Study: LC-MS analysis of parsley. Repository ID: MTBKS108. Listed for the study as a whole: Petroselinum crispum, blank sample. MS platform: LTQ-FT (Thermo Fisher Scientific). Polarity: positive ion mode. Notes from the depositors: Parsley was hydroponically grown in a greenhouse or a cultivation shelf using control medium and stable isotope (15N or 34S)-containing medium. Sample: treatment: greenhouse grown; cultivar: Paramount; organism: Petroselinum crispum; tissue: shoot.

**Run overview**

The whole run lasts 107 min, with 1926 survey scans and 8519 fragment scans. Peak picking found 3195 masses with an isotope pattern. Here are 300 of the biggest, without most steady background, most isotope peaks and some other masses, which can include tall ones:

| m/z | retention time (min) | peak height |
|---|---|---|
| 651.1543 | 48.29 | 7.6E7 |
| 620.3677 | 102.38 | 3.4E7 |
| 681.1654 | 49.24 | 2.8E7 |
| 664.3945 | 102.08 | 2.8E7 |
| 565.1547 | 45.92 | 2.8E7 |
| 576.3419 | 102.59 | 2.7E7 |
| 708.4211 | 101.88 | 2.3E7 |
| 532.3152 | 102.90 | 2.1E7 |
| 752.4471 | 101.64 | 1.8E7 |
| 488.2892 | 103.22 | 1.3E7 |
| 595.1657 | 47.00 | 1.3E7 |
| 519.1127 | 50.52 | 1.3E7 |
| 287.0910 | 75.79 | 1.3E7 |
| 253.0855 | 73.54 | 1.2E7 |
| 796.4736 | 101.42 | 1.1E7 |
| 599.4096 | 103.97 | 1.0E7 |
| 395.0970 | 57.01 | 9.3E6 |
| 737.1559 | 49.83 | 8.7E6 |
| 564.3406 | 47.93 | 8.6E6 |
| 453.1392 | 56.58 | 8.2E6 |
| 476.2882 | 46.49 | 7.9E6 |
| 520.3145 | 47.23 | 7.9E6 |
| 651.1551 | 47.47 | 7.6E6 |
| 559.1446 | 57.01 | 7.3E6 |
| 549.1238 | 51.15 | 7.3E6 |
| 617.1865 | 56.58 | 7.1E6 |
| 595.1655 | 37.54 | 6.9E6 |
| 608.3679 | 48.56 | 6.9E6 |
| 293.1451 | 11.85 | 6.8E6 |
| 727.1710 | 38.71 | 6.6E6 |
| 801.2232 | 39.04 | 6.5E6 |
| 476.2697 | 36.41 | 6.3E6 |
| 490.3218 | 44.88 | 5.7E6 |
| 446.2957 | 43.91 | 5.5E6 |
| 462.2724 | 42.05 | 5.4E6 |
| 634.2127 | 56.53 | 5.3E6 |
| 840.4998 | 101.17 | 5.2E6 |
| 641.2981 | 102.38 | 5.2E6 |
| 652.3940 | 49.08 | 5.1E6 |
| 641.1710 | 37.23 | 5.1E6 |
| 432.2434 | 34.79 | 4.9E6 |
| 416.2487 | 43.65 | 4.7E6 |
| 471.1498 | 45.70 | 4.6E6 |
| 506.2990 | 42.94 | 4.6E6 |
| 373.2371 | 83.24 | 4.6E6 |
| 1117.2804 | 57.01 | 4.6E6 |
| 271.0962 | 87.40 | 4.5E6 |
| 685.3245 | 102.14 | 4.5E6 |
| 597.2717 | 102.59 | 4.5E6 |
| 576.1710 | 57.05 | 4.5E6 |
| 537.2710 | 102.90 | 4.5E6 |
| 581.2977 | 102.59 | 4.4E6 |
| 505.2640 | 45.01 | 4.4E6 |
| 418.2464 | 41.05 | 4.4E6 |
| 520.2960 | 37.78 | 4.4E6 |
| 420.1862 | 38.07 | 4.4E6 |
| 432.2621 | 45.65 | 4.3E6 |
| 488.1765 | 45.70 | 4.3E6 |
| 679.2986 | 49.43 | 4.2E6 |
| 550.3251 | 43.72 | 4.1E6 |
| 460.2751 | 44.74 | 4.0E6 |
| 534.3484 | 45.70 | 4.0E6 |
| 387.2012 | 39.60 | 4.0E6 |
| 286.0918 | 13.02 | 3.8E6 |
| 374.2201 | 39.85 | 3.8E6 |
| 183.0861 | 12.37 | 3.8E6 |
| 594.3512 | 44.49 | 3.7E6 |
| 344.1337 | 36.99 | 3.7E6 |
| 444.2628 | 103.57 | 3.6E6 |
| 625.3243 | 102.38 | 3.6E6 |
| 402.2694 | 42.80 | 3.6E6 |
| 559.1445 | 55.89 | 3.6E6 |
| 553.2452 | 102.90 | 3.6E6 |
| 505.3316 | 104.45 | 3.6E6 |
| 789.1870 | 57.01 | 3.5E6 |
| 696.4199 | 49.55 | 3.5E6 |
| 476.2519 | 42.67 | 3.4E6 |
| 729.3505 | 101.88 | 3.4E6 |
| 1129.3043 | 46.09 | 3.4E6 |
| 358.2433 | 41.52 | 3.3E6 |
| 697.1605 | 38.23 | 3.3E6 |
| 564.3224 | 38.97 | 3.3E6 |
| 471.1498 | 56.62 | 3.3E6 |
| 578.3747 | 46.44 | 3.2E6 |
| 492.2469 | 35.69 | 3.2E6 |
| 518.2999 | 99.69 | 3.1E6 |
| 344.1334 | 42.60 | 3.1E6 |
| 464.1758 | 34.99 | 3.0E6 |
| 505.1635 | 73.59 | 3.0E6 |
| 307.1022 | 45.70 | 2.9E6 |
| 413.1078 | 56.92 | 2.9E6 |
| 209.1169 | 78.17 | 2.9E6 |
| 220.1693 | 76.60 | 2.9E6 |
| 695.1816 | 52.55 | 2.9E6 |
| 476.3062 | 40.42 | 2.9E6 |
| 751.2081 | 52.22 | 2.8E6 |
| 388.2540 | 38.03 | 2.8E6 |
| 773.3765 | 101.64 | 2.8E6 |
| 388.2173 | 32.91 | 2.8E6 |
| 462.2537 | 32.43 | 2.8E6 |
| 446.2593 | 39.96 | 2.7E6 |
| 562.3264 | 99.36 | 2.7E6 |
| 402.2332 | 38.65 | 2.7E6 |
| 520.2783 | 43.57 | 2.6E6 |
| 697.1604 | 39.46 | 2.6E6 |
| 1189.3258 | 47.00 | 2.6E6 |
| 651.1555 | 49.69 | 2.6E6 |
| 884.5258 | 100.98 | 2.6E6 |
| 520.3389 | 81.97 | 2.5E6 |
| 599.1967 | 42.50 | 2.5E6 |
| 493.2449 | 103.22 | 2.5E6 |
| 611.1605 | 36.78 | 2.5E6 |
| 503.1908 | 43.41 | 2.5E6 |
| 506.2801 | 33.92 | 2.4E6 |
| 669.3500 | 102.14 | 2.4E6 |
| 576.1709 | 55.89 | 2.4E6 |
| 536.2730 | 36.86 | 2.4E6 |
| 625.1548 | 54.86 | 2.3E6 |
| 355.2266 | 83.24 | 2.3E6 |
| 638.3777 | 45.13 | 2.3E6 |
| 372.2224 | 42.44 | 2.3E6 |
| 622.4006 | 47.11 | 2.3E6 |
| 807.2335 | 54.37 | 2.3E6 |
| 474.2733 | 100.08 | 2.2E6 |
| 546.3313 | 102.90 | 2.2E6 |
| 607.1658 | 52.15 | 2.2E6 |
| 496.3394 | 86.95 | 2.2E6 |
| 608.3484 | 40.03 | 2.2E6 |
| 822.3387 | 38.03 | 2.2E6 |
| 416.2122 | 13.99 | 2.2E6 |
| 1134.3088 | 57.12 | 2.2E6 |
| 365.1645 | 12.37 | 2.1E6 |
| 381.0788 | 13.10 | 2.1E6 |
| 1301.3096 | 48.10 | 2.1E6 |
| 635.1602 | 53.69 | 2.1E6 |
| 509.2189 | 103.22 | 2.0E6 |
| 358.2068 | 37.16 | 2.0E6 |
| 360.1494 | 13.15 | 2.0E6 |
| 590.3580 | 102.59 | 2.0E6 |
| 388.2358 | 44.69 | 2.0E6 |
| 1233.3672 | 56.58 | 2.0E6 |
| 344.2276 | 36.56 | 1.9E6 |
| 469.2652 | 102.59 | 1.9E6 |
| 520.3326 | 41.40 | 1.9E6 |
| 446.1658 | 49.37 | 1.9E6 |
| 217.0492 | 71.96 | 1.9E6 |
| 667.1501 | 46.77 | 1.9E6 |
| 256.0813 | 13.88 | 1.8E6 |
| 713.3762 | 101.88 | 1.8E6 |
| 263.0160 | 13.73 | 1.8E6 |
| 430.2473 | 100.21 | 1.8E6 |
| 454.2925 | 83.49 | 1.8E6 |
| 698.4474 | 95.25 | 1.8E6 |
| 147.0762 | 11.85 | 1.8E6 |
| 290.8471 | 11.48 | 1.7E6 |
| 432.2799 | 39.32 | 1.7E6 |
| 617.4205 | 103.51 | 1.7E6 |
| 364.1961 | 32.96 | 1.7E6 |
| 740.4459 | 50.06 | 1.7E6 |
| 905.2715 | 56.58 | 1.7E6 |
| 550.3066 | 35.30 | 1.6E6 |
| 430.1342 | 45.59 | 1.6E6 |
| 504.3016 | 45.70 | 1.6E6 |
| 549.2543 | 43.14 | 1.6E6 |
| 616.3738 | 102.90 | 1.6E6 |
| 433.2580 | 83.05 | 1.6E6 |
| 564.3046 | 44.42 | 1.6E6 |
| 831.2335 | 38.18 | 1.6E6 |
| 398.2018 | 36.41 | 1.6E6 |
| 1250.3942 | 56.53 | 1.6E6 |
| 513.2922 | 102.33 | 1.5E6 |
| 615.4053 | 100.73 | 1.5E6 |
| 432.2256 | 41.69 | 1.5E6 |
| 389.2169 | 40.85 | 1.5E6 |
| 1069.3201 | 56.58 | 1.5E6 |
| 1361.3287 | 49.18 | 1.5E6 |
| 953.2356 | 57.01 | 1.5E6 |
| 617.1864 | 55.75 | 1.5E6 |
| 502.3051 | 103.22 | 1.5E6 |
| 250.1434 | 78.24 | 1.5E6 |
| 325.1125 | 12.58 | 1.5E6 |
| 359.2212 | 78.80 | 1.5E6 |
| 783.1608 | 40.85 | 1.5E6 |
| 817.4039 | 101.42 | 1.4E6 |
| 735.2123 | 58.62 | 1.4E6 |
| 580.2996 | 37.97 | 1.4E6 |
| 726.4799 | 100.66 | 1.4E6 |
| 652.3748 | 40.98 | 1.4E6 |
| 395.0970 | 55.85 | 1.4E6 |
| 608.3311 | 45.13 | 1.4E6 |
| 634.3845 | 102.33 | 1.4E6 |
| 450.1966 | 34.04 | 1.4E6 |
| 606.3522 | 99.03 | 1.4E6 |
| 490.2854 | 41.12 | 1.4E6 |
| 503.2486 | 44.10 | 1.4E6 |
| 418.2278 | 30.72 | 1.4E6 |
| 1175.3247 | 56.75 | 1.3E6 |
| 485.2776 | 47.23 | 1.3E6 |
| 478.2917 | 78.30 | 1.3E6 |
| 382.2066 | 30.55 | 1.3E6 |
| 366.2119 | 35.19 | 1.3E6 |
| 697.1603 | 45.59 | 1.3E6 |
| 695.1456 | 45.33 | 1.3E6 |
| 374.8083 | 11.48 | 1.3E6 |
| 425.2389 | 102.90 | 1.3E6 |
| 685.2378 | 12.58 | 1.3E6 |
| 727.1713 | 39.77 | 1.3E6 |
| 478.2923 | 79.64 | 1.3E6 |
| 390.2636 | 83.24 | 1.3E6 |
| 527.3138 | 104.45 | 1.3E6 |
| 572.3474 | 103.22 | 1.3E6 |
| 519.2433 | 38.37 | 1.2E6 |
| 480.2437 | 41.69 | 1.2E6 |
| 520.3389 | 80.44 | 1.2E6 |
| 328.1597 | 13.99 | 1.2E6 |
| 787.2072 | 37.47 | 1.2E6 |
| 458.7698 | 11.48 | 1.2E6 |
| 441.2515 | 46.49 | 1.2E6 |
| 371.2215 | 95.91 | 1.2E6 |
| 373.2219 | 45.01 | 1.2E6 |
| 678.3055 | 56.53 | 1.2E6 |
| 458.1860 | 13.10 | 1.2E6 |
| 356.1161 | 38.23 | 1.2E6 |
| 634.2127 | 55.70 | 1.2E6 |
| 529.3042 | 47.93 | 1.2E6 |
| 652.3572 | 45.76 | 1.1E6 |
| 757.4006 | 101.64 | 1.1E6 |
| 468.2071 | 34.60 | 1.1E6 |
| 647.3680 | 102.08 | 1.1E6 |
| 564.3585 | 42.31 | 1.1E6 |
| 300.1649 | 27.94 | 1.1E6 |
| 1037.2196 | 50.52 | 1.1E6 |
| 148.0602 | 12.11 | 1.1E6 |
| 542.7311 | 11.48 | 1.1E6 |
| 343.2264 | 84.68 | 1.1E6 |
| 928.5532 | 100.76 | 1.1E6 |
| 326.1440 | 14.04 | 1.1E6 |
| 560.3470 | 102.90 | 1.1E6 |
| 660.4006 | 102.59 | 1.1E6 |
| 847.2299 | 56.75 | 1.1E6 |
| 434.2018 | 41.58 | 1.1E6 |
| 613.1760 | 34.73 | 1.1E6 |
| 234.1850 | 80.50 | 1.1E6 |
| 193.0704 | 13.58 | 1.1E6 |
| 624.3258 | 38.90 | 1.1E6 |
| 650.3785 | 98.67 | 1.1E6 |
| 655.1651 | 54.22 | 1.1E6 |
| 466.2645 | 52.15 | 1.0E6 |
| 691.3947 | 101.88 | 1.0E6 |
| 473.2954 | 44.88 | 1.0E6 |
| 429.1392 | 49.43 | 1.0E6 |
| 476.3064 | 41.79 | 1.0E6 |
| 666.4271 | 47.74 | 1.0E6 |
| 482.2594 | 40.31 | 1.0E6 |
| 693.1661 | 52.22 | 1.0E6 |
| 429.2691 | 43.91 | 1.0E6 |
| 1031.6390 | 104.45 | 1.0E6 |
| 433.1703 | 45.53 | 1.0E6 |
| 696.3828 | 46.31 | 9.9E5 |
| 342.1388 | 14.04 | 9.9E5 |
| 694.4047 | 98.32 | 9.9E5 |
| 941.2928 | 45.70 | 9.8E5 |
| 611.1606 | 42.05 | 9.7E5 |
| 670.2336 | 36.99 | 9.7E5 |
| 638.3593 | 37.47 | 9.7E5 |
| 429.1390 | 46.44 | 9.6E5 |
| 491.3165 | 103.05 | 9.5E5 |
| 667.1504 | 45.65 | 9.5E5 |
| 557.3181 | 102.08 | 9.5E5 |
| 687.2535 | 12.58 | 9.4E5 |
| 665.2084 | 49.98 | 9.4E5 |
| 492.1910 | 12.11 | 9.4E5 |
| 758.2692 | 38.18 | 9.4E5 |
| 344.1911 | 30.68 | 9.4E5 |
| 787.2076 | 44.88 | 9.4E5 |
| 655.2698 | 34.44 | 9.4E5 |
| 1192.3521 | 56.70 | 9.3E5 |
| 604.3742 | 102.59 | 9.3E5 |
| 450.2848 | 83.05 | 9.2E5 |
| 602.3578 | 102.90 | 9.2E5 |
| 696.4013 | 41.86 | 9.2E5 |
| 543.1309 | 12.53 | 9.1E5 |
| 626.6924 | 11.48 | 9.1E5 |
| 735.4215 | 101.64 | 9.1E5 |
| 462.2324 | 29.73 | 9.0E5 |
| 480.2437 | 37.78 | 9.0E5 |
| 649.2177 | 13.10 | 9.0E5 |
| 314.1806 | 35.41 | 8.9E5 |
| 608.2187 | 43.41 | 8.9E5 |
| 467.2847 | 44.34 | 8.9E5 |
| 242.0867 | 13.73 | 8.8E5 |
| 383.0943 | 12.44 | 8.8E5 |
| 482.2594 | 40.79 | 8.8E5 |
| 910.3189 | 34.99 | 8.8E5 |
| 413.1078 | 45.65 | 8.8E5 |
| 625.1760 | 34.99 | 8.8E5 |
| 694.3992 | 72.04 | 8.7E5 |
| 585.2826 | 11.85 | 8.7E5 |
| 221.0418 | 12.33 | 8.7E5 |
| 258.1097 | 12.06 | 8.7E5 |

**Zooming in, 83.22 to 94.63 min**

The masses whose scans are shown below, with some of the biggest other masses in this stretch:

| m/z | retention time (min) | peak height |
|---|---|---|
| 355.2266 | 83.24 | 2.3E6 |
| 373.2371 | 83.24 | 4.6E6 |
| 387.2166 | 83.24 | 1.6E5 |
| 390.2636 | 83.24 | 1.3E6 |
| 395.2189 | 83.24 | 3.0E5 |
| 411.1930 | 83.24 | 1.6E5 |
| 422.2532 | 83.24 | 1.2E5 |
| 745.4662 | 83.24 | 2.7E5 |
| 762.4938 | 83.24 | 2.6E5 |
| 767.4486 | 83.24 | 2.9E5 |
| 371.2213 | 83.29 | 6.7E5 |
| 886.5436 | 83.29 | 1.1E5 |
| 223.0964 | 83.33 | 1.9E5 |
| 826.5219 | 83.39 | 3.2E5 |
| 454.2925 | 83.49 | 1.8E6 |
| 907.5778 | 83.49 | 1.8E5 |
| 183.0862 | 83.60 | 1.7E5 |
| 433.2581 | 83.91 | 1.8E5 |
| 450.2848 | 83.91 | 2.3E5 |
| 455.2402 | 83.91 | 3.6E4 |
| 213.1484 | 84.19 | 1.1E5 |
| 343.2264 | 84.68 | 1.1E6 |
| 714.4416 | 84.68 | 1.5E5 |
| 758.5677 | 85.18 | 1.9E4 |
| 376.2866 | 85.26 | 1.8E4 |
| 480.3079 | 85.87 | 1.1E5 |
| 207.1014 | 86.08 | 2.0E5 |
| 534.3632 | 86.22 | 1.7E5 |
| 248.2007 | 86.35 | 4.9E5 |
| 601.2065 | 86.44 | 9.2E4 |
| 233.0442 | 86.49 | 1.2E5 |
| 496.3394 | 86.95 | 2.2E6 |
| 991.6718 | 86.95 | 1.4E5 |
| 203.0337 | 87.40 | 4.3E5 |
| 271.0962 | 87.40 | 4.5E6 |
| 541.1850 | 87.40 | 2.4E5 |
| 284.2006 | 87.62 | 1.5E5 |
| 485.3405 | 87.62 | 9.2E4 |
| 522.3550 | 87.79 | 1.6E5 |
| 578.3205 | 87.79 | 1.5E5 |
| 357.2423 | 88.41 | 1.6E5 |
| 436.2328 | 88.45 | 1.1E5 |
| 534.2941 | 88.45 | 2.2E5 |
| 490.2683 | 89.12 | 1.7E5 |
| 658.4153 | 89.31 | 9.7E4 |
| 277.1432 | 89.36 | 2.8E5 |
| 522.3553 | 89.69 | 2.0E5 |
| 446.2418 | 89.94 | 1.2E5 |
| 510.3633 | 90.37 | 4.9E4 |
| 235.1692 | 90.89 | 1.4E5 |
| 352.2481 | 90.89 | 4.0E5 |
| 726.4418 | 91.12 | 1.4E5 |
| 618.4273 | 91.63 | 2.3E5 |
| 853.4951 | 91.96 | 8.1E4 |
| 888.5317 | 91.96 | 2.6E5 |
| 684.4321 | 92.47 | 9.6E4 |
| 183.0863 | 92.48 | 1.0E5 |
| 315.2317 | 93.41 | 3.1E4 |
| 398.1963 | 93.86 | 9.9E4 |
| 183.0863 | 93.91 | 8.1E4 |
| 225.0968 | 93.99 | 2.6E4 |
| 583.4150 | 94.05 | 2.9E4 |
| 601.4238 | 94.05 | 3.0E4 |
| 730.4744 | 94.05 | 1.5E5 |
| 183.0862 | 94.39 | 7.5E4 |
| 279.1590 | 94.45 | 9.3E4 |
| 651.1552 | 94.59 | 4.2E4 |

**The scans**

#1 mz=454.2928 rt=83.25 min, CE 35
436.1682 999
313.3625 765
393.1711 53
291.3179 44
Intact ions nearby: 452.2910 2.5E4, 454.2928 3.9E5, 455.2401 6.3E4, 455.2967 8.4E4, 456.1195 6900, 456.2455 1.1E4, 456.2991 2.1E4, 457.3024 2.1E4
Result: Best ion formula, uncertain: C21H45NO7P+. Much of the strong signal is not assigned to this ion.

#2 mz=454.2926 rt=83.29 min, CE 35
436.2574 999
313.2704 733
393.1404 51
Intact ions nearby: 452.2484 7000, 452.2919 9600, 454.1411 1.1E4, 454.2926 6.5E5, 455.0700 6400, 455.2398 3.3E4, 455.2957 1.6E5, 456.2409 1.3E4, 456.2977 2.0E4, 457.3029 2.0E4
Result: Best ion formula, uncertain: C21H45NO7P+.

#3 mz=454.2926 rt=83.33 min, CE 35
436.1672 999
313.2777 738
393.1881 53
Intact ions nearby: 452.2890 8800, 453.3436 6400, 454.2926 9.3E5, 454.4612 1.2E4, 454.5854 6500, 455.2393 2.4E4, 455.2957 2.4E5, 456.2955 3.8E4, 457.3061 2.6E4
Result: Best ion formula, uncertain: C21H45NO7P+. Much of the strong signal is not assigned to this ion.

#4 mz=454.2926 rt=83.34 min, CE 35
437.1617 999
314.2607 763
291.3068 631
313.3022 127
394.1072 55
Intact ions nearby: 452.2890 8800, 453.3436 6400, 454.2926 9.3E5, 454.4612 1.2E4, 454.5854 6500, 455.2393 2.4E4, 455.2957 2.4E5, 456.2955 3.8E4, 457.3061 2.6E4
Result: Best ion formula, uncertain: C21H45NO7P+.

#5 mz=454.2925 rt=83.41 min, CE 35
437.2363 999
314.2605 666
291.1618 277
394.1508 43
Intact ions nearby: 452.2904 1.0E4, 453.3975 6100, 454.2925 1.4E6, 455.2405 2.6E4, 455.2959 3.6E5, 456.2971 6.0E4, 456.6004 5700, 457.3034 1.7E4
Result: Best ion formula, uncertain: C21H45NO7P+. A better scan would help confirm this. Much of the strong signal is not assigned to this ion.

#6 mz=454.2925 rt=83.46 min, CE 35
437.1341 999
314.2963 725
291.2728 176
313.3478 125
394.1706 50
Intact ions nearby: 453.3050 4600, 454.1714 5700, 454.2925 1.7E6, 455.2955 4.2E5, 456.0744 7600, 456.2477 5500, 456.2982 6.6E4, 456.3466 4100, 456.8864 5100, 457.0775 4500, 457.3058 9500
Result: Best ion formula, uncertain: C21H45NO7P+. Much of the strong signal is not assigned to this ion.

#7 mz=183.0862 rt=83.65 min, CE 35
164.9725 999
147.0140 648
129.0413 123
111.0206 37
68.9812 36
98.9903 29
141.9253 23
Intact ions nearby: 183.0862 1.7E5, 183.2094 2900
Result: Best ion formula, uncertain: C6H15O6+. Much of the strong signal is not assigned to this ion.

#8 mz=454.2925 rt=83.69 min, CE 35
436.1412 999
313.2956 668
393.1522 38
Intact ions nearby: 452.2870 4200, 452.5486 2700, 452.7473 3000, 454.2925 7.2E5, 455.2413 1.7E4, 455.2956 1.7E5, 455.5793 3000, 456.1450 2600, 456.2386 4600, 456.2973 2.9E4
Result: Best ion formula, uncertain: C21H45NO7P+. A better scan would help confirm this. Much of the strong signal is not assigned to this ion.

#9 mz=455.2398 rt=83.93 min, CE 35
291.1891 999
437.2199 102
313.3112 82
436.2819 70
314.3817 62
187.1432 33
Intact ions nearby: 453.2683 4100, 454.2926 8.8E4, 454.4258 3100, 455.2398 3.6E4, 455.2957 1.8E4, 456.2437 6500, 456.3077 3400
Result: Best ion formula, uncertain: C25H36NaO6+. Much of the strong signal is not assigned to this ion.

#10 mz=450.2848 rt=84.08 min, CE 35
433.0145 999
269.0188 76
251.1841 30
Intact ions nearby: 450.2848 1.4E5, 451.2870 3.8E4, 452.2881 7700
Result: Elutes with scan 9, and the two masses fit one molecule, C25H36O6, as [M+Na]+ there and [M+NH4]+ here. So this ion is probably C25H40NO6+.

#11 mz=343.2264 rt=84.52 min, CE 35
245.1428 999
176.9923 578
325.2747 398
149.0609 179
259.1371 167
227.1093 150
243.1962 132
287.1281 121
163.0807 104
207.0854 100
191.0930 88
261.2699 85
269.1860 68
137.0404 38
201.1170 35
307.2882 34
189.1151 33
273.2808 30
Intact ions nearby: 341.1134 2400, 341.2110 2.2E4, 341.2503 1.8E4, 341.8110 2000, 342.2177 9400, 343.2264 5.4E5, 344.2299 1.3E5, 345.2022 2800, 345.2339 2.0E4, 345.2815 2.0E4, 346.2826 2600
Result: Best ion formula, uncertain: C22H31O3+. Much of the strong signal is not assigned to this ion.

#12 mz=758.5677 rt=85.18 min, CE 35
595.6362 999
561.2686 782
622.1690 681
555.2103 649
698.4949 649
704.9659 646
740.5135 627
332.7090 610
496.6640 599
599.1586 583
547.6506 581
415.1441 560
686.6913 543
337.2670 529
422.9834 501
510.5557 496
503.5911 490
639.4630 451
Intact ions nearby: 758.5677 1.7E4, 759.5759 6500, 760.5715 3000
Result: Best ion formula, uncertain: C42H81NO8P+. Much of the strong signal is not assigned to this ion.

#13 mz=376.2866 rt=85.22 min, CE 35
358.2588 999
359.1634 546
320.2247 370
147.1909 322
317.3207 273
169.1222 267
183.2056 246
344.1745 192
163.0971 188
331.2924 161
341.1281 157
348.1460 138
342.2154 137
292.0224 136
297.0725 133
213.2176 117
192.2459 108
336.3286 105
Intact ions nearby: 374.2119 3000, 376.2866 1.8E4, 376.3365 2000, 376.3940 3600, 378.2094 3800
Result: Losses from the precursor: C4H8 to 320.2247. No formula scored well. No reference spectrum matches.

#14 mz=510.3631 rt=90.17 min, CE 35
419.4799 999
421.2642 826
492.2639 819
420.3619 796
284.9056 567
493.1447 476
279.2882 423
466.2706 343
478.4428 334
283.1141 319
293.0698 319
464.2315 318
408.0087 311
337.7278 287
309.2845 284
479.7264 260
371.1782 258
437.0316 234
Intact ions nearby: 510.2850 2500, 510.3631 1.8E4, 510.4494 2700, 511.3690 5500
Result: No formula scored well. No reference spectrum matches.

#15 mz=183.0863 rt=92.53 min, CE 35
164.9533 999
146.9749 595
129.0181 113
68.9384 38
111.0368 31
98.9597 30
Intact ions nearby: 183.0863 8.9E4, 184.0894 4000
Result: Best ion formula, uncertain: C6H15O6+. A better scan would help confirm this. Much of the strong signal is not assigned to this ion.

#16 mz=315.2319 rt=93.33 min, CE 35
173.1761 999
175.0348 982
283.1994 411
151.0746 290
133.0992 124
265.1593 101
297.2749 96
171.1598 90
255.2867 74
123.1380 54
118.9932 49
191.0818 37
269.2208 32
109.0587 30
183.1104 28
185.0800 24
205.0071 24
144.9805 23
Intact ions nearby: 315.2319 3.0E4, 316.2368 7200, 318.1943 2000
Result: No formula scored well. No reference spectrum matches.

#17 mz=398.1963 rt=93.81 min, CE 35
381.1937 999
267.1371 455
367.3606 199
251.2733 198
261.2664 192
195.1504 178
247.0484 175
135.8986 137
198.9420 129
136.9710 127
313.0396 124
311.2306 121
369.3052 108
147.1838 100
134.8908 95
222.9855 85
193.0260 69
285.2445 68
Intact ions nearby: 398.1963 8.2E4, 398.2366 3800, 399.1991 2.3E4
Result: Candidate ion formulas, none certain: C23H28NO5+, score 0.13. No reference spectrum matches.

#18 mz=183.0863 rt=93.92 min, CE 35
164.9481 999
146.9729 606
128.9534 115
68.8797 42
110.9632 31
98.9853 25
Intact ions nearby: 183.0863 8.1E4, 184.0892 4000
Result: Best ion formula, uncertain: C6H15O6+. Much of the strong signal is not assigned to this ion.

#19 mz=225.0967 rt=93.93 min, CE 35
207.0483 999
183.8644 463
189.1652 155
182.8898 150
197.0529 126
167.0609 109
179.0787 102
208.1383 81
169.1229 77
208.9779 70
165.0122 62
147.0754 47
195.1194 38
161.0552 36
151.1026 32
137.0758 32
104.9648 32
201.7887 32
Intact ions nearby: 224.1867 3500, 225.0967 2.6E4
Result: No formula scored well. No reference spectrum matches.

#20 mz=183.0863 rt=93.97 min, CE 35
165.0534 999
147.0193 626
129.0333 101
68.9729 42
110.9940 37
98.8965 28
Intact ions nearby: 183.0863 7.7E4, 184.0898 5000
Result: Best ion formula, uncertain: C6H15O6+. Much of the strong signal is not assigned to this ion.

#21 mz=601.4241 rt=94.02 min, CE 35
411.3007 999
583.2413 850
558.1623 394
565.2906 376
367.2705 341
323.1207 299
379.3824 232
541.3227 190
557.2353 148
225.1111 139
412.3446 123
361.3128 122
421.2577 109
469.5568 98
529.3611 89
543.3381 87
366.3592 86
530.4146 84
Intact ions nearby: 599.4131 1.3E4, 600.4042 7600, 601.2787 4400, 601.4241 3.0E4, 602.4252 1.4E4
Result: Best ion formula, uncertain: C40H57O4+. A better scan would help confirm this. Much of the strong signal is not assigned to this ion.

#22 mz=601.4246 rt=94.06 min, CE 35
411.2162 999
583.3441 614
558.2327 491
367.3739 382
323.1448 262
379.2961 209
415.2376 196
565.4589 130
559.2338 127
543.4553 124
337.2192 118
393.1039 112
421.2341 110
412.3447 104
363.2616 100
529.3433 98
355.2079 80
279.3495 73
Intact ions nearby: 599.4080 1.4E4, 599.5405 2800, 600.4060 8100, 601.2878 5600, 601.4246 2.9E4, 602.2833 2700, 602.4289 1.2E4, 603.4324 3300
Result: Best ion formula, uncertain: C40H57O4+. A better scan would help confirm this. Much of the strong signal is not assigned to this ion.

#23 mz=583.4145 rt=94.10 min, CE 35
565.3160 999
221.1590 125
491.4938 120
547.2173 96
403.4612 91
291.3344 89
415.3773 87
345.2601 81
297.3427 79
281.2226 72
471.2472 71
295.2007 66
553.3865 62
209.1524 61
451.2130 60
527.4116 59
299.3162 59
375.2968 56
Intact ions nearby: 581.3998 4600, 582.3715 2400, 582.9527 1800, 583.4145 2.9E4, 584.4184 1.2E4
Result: Best ion formula, uncertain: C40H55O3+. Another ion of the same compound would help confirm this. Much of the strong signal is not assigned to this ion.

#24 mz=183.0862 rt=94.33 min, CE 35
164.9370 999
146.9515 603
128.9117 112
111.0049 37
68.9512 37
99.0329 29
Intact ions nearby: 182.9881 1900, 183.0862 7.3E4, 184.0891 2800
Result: Best ion formula, uncertain: C6H15O6+. A better scan would help confirm this. Much of the strong signal is not assigned to this ion.

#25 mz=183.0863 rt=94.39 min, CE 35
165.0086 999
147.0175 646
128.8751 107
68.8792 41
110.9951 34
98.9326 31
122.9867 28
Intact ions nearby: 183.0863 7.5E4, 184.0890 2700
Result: Best ion formula, uncertain: C6H15O6+. Much of the strong signal is not assigned to this ion.

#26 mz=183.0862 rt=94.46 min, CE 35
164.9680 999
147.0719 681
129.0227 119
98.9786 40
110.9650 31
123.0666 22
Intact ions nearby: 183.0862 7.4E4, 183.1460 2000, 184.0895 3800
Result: Best ion formula, uncertain: C6H15O6+. Much of the strong signal is not assigned to this ion.

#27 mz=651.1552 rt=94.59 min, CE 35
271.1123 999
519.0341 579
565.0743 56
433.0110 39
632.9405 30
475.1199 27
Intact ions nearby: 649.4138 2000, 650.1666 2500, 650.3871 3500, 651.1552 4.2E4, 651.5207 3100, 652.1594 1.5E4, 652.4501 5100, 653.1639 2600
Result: Candidate ion formulas, none certain: C21H37N2O17P2+, score 0.08. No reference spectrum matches.

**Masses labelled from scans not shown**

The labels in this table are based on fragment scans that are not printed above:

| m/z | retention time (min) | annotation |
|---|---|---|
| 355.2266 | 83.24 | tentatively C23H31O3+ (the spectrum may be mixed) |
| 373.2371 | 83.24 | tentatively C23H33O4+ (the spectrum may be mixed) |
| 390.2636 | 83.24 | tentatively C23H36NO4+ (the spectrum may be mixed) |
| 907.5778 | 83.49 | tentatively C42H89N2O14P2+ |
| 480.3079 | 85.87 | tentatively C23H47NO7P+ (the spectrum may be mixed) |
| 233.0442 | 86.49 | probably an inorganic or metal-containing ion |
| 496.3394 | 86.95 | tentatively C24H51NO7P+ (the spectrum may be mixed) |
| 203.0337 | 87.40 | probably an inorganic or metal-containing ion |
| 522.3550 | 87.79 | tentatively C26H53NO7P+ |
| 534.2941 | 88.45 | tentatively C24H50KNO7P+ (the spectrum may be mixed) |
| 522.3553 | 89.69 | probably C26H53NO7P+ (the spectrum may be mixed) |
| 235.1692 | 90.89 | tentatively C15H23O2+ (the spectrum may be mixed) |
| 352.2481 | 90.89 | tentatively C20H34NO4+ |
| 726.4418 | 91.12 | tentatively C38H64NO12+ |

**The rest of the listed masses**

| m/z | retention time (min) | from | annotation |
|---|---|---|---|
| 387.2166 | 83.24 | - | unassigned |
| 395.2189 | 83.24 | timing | probably [M+Na]+ of the molecule that gives 373.2371 (tentatively C23H32O4) |
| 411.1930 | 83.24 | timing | probably [M+K]+ of the molecule that gives 373.2371 (tentatively C23H32O4) |
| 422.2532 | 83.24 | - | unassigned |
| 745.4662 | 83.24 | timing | probably [2M+H]+ of the molecule that gives 373.2371 (tentatively C23H32O4) |
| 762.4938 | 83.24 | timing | probably [2M+NH4]+ of the molecule that gives 373.2371 (tentatively C23H32O4) |
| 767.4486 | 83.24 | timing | probably [2M+Na]+ of the molecule that gives 373.2371 (tentatively C23H32O4) |
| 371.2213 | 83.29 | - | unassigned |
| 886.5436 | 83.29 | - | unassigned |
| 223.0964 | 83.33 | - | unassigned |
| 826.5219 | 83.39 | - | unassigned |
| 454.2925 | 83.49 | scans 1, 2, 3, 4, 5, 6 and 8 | tentatively C21H45NO7P+ (the spectrum may be mixed) |
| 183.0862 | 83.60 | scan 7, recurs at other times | tentatively C6H15O6+ (the spectrum may be mixed) (perhaps background, or a peak's tail) |
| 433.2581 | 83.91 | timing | probably [M+H]+ of the molecule that gives 450.2848 (tentatively C25H36O6) |
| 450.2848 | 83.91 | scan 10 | tentatively C25H40NO6+ (the spectrum may be mixed), which with 433.2581 and 455.2402 fits [M+NH4]+ of C25H36O6 |
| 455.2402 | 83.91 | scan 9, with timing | probably [M+Na]+ of the molecule that gives 450.2848 (tentatively C25H36O6) |
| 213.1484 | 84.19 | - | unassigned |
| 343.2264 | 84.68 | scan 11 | tentatively C22H31O3+ (the spectrum may be mixed) |
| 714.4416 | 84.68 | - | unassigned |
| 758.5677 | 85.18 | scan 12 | tentatively C42H81NO8P+ (the spectrum may be mixed) |
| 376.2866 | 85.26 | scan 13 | unassigned |
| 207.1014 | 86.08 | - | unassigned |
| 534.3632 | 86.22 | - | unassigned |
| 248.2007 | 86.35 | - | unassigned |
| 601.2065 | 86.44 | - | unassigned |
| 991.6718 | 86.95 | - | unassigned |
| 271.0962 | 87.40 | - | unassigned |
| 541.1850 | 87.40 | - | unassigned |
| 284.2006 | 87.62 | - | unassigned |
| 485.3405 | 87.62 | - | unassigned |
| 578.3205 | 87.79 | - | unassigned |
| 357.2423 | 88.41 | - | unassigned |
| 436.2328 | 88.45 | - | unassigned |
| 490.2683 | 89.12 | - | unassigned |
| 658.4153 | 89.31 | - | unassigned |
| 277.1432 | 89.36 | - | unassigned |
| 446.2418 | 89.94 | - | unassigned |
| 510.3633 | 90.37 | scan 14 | unassigned |
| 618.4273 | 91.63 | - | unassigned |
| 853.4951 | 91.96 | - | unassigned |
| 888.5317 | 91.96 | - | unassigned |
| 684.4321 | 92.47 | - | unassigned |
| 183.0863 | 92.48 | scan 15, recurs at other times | tentatively C6H15O6+ (the spectrum may be mixed) (perhaps background, or a peak's tail) |
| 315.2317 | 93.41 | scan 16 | unassigned |
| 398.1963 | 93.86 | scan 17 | unassigned |
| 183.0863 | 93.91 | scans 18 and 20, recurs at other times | tentatively C6H15O6+ (the spectrum may be mixed) (perhaps background, or a peak's tail) |
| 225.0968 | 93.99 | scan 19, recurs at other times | unassigned (perhaps background, or a peak's tail) |
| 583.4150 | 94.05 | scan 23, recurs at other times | tentatively C40H55O3+ (the spectrum may be mixed) (perhaps background, or a peak's tail) |
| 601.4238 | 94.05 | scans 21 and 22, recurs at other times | tentatively C40H57O4+ (the spectrum may be mixed) (perhaps background, or a peak's tail) |
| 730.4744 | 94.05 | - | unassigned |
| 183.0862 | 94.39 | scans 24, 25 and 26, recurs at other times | tentatively C6H15O6+ (the spectrum may be mixed) (perhaps background, or a peak's tail) |
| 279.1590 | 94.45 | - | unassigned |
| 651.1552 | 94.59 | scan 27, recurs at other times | unassigned (perhaps background, or a peak's tail) |

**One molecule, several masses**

- At 83.24 min, 6 masses probably come from one molecule, C23H32O4: 373.2371 [M+H]+, 395.2189 [M+Na]+, 411.1930 [M+K]+, 745.4662 [2M+H]+, 767.4486 [2M+Na]+ and 762.4938 [2M+NH4]+.
- At 83.91 min, 3 masses probably come from one molecule, C25H36O6: 450.2848 [M+NH4]+, 433.2581 [M+H]+ and 455.2402 [M+Na]+.